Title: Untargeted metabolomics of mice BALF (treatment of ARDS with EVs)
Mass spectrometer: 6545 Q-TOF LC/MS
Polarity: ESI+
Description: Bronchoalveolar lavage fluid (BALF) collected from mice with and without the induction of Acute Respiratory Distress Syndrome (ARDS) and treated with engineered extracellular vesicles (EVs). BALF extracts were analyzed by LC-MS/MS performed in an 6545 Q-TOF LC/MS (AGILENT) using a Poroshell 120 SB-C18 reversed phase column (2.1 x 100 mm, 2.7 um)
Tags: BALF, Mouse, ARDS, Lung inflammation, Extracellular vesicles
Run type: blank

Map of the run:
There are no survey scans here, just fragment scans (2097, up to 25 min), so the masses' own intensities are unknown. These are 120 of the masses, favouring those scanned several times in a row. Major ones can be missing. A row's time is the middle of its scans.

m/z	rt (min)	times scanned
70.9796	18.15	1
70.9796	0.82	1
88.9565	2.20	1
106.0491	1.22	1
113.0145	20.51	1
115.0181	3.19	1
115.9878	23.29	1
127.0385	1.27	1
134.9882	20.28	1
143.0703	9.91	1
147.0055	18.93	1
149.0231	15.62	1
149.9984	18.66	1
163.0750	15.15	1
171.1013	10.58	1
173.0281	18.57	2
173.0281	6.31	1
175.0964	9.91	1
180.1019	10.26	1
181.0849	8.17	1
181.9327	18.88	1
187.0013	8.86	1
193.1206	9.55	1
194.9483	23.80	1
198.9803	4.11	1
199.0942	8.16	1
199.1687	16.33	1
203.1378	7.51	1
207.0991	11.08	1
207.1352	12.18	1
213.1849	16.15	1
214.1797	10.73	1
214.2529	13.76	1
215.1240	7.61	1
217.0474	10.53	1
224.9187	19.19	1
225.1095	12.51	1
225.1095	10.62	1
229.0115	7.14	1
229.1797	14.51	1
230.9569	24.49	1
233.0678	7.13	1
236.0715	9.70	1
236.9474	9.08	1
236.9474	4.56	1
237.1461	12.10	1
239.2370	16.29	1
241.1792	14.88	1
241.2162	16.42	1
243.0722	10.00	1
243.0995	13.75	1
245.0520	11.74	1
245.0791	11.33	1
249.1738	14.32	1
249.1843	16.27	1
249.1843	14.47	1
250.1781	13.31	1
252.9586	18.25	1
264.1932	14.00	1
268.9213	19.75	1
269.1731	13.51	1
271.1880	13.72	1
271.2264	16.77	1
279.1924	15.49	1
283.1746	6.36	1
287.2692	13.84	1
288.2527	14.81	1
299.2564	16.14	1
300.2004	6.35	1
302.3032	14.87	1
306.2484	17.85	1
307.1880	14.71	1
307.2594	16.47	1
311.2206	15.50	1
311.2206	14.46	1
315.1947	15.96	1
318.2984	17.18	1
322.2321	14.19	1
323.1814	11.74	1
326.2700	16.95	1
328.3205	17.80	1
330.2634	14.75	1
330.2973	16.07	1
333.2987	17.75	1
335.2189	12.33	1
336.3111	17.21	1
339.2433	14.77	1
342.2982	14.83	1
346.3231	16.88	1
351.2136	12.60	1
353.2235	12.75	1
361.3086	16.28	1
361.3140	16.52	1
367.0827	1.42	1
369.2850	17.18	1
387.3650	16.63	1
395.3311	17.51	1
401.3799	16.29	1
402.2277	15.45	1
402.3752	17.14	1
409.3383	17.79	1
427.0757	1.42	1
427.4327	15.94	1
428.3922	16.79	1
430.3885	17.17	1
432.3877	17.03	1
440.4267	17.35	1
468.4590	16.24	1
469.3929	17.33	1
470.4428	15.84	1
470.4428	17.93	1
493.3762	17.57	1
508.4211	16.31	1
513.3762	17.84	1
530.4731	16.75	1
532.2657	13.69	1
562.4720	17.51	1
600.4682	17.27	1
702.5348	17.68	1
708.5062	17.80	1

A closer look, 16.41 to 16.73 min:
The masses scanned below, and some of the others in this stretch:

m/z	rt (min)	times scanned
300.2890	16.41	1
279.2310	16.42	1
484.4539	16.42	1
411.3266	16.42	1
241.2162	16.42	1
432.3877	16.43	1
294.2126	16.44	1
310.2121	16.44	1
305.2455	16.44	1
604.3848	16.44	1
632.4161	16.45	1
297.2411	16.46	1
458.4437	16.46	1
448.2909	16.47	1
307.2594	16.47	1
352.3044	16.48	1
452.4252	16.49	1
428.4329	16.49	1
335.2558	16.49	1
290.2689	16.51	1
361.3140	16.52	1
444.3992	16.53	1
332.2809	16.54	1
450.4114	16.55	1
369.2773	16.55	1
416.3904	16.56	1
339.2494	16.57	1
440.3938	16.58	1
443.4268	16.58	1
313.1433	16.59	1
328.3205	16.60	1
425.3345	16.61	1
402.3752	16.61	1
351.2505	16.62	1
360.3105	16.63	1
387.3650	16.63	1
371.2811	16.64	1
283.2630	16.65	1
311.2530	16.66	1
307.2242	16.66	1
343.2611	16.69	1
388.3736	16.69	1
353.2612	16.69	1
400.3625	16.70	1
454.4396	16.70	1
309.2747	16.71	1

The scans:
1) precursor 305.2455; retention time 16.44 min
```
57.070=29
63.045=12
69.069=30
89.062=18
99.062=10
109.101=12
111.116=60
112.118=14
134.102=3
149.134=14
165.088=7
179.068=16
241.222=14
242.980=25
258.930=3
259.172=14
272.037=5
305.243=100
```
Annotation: Tentatively the lipid FA 18:1 (C18H34O2, [M+Na]+). Another ion of the same compound would help confirm this. (p = 0.51).
Peak assignments: 305.243 = C18H34NaO2+ precursor; 165.088 = C8H14NaO2+; 149.134 = C11H17+; 111.116 = C8H15+; 109.101 = C8H13+; 69.069 = C5H9+; 63.045 = C2H7O2+; 57.070 = C4H9+

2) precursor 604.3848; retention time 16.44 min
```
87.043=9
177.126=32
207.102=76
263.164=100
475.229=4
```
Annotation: Cc1cc(CCC(=O)OCCOCCOCCOC(=O)CCc2cc(C)c(O)c(C(C)(C)C)c2)cc(C(C)(C)C)c1O or a close isomer (C34H50O8, [M+NH4]+). (p = 0.93). Class: Benzene and substituted derivatives.
Peak assignments: 263.164 = C16H23O3+; 207.102 = C12H15O3+; 177.126 = C12H17O+; 87.043 = C4H7O2+
Candidates for C34H50O8 [M+NH4]+, with the chance of each: Cc1cc(CCC(=O)OCCOCCOCCOC(=O)CCc2cc(C)c(O)c(C(C)(C)C)c2)cc(C(C)(C)C)c1O, p=0.36; Cc1cc(O)c(C(C)(C)C)cc1CCC(=O)OCCOCCOCCOC(=O)CCc1cc(C(C)(C)C)c(O)cc1C, p=0.05; not listed, p=0.59

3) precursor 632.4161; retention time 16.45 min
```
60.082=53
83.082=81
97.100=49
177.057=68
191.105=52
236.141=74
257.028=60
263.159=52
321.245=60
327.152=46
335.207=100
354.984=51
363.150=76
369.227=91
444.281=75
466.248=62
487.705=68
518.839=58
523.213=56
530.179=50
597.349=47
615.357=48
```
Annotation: Low-mass fragments fit 97.100 C7H13+, 60.082 C3H10N+. No confident formula. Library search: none.

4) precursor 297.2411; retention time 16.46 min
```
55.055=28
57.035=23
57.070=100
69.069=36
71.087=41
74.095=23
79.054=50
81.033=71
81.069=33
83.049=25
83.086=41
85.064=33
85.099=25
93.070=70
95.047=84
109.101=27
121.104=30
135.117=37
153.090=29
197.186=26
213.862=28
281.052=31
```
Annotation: Low-mass fragments fit 135.117 C10H15+, 93.070 C7H9+, 83.086 C6H11+, 79.054 C6H7+, 71.087 C5H11+, 69.069 C5H9+, 57.070 C4H9+, 57.035 C3H5O+, 55.055 C4H7+. No confident formula. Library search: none.

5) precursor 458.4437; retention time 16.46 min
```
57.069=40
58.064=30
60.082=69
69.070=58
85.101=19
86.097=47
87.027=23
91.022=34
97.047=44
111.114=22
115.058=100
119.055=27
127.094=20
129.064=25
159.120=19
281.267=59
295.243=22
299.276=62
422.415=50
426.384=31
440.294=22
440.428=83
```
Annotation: Low-mass fragments fit 86.097 C5H12N+, 85.101 C6H13+, 69.070 C5H9+, 60.082 C3H10N+, 58.064 C3H8N+, 57.069 C4H9+. Often a marker: 86.097 (leucine or isoleucine immonium); isomers are possible. No confident formula. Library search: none.

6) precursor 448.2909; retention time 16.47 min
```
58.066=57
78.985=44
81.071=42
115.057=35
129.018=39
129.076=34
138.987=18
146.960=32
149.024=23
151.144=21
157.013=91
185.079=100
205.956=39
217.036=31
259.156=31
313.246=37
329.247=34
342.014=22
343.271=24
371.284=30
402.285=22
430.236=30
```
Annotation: Neutral losses: CH2O2 to 402.285. Low-mass fragments fit 58.066 C3H8N+. No confident formula. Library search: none.

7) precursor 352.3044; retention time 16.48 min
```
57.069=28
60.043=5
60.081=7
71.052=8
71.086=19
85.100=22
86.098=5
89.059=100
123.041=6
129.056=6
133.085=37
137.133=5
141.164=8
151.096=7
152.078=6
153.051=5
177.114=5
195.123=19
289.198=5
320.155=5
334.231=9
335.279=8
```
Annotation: Tentatively 2-[2-[2-(2-decoxyethoxy)ethoxy]ethoxy]ethanol, CCCCCCCCCCOCCOCCOCCOCCO or a related isomer (C18H38O5, [M+NH4]+). (p = 0.54). Class: Organooxygen compounds.
Peak assignments: 335.279 = C18H39O5+; 195.123 = C8H19O5+; 151.096 = C6H15O4+; 141.164 = C10H21+; 137.133 = C10H17+; 129.056 = C6H9O3+; 85.100 = C6H13+; 71.086 = C5H11+; 57.069 = C4H9+

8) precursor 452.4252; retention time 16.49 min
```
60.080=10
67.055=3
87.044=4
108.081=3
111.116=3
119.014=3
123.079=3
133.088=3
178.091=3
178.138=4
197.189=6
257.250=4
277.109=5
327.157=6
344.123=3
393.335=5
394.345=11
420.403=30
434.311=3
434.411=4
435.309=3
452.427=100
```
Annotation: Low-mass fragments fit 108.081 C7H10N+, 87.044 C4H7O2+, 67.055 C5H7+, 60.080 C3H10N+. No confident formula. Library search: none.

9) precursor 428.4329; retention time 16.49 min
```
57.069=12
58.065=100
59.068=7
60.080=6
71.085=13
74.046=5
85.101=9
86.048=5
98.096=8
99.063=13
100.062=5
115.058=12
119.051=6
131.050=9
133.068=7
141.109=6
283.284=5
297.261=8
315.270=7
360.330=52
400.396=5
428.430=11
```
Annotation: Low-mass fragments fit 98.096 C6H12N+, 85.101 C6H13+, 71.085 C5H11+, 60.080 C3H10N+, 58.065 C3H8N+, 57.069 C4H9+. No confident formula. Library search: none.

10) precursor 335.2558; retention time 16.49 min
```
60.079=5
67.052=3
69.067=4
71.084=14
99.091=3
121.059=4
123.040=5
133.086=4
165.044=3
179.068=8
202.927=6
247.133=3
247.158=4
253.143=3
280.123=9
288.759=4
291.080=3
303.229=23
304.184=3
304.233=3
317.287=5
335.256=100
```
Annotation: Neutral losses: CH4O to 303.229. Low-mass fragments fit 99.091 C5H11N2+. No confident formula. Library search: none.

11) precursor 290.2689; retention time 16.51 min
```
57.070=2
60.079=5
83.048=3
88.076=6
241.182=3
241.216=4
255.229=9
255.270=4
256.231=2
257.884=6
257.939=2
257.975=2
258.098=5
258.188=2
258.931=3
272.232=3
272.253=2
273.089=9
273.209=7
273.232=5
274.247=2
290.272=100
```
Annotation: Ion formula probably C16H36NO3+. A better scan would help confirm this.

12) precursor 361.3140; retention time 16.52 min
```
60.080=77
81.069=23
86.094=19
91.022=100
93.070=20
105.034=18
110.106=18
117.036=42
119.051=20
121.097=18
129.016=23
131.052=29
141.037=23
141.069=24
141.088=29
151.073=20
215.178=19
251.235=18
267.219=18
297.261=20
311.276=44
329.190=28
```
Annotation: Low-mass fragments fit 93.070 C7H9+, 60.080 C3H10N+. No confident formula. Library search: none.

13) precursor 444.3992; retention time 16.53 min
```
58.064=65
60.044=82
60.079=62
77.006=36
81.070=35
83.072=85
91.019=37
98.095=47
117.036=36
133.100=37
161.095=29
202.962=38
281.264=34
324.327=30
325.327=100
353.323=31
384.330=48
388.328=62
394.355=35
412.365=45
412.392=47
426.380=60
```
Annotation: Low-mass fragments fit 98.095 C6H12N+, 81.070 C6H9+, 60.044 C2H6NO+, 58.064 C3H8N+. No confident formula. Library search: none.

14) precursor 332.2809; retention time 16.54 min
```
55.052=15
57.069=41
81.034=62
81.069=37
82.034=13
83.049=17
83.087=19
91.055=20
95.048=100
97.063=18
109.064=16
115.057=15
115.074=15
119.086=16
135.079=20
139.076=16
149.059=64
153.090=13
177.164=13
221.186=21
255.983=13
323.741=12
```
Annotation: Ion formula probably C18H38NO4+. (p = 0.60).
Peak assignments: 177.164 = C13H21+; 153.090 = C9H13O2+; 139.076 = C8H11O2+; 119.086 = C9H11+; 109.064 = C7H9O+; 95.048 = C6H7O+; 91.055 = C7H7+; 83.087 = C6H11+; 83.049 = C5H7O+; 81.069 = C6H9+; 81.034 = C5H5O+; 57.069 = C4H9+

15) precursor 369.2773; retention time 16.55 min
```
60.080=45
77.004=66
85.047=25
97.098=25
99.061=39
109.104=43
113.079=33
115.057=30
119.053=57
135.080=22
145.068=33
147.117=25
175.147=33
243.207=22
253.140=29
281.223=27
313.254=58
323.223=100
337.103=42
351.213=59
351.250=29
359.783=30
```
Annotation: Low-mass fragments fit 147.117 C11H15+, 60.080 C3H10N+. No confident formula. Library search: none.

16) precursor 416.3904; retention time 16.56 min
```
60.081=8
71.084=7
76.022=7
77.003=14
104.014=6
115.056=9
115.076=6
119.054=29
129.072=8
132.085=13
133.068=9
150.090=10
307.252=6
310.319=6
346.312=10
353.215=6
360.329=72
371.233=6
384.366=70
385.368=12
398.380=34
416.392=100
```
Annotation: Ion formula probably C28H50NO+. (p = 0.60).
Peak assignments: 416.392 = C28H50NO+ precursor; 398.380 = C28H48N+; 384.366 = C27H46N+; 360.329 = C24H42NO+; 346.312 = C23H40NO+; 150.090 = C9H12NO+; 60.081 = C3H10N+
Candidates for C28H49NO [M+H]+, with the chance of each: CC(C)CCCC(C)C1CCC2C3C(C)CC4N(C)C(=O)CCC4(C)C3CCC12C, p=0.18; not listed, p=0.82

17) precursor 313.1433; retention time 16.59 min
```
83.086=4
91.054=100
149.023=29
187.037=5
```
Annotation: Benzyl butyl phthalate, CCCCOC(=O)c1ccccc1C(=O)OCc1ccccc1 or a close isomer (C19H20O4, [M+H]+). (p = 0.92). Class: Benzene and substituted derivatives.
Peak assignments: 149.023 = C8H5O3+; 91.054 = C7H7+; 83.086 = C6H11+
Candidates for C19H20O4 [M+H]+, with the chance of each: Benzyl butyl phthalate, CCCCOC(=O)c1ccccc1C(=O)OCc1ccccc1, p=0.45; not listed, p=0.55

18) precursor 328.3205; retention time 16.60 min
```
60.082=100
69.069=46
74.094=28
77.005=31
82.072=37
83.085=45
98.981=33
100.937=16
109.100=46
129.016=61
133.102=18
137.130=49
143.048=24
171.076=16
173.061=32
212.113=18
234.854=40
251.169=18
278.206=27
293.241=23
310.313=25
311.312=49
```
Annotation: Low-mass fragments fit 83.085 C6H11+, 69.069 C5H9+, 60.082 C3H10N+. No confident formula. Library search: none.

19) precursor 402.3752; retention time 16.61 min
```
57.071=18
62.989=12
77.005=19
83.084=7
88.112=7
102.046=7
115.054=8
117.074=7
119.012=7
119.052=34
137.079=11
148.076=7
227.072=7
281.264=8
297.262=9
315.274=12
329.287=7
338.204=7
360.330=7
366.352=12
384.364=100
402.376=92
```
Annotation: Ion formula probably C27H48NO+. (p = 0.62).
Peak assignments: 402.376 = C27H48NO+ precursor; 384.364 = C27H46N+; 148.076 = C9H10NO+; 115.054 = C9H7+; 88.112 = C5H14N+; 57.071 = C4H9+

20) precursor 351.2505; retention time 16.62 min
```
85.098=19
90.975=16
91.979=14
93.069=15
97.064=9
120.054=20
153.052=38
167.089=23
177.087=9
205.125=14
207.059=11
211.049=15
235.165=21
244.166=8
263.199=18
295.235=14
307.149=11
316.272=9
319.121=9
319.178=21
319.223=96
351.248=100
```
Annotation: Neutral losses: CH4O to 319.223. No confident formula. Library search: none.

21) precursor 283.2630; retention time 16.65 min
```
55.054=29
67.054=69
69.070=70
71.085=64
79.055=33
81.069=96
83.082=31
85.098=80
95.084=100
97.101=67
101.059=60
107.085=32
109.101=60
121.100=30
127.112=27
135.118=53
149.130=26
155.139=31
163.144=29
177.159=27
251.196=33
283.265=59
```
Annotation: Likely formula C18H34O2 ([M+H]+, ion C18H35O2+). (p = 0.77).
Peak assignments: 283.265 = C18H35O2+ precursor; 135.118 = C10H15+; 127.112 = C8H15O+; 109.101 = C8H13+; 107.085 = C8H11+; 101.059 = C5H9O2+; 97.101 = C7H13+; 81.069 = C6H9+; 79.055 = C6H7+; 71.085 = C5H11+; 69.070 = C5H9+; 67.054 = C5H7+; 55.054 = C4H7+

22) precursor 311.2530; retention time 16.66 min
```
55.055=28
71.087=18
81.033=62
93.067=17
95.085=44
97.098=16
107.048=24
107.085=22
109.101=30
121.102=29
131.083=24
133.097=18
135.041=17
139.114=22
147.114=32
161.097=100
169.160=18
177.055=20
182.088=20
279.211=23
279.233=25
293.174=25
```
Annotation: Low-mass fragments fit 121.102 C9H13+, 109.101 C8H13+, 71.087 C5H11+, 55.055 C4H7+. No confident formula. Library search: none.

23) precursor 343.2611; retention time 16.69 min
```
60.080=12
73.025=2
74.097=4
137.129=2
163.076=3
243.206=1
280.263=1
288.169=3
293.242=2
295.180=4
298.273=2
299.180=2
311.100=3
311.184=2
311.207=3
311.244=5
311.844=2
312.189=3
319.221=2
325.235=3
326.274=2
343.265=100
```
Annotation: Tentative formulas, best first: C18H35N2O4+ 0.57. Top candidate: [M+H]+ of C18H34N2O4. Assuming C18H35N2O4+: peaks explained: 293.242 C14H33N2O4+, 243.206 C13H27N2O2+, 163.076 C10H11O2+, 74.097 C4H12N+, 60.080 C3H10N+. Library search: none.

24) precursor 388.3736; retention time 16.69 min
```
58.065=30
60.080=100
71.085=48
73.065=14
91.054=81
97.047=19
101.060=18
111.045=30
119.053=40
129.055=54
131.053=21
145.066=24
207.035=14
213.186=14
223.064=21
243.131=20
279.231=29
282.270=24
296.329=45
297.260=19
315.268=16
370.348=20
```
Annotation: Low-mass fragments fit 71.085 C5H11+, 60.080 C3H10N+, 58.065 C3H8N+. No confident formula. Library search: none.

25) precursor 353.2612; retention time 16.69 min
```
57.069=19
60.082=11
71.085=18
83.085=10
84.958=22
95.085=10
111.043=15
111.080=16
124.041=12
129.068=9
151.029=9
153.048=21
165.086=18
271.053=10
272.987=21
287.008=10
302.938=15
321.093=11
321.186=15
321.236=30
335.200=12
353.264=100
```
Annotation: Neutral losses: CH4O to 321.236. Low-mass fragments fit 83.085 C6H11+, 71.085 C5H11+, 60.082 C3H10N+, 57.069 C4H9+. No confident formula. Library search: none.

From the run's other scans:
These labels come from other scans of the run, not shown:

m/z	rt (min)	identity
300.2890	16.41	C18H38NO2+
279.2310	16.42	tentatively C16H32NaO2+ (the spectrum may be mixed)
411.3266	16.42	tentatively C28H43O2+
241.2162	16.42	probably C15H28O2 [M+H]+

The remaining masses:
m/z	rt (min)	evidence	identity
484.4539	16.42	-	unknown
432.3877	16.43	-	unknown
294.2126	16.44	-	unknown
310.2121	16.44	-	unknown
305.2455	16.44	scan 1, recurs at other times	tentatively FA 18:1, C18H34O2 [M+Na]+ (perhaps background, or a peak's tail)
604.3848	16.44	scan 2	Cc1cc(CCC(=O)OCCOCCOCCOC(=O)CCc2cc(C)c(O)c(C(C)(C)C)c2)cc(C(C)(C)C)c1O or an isomer, C34H50O8 [M+NH4]+, usually a lab contaminant
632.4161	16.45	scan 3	unknown
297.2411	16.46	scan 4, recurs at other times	unknown (perhaps background, or a peak's tail)
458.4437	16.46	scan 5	unknown
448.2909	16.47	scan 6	unknown
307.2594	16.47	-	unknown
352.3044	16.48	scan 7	tentatively 2-[2-[2-(2-decoxyethoxy)ethoxy]ethoxy]ethanol or an isomer, C18H38O5 [M+NH4]+, usually a lab contaminant
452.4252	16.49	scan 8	unknown
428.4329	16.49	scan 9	unknown
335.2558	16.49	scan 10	unknown
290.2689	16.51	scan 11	tentatively C16H36NO3+
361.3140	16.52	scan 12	unknown
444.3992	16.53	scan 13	unknown
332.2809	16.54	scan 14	tentatively C18H38NO4+
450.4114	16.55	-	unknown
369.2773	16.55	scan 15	unknown
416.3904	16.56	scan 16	tentatively C28H50NO+
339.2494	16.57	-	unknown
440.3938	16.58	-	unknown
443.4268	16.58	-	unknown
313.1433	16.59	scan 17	Benzyl butyl phthalate or an isomer, C19H20O4 [M+H]+, usually a lab contaminant
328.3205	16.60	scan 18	unknown
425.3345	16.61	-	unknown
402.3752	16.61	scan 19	tentatively C27H48NO+
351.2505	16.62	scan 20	unknown
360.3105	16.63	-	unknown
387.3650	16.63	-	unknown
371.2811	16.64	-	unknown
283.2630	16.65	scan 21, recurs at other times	probably C18H34O2 [M+H]+ (perhaps background, or a peak's tail)
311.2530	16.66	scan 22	unknown
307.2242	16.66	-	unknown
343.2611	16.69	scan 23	unknown
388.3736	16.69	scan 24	unknown
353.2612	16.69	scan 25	unknown
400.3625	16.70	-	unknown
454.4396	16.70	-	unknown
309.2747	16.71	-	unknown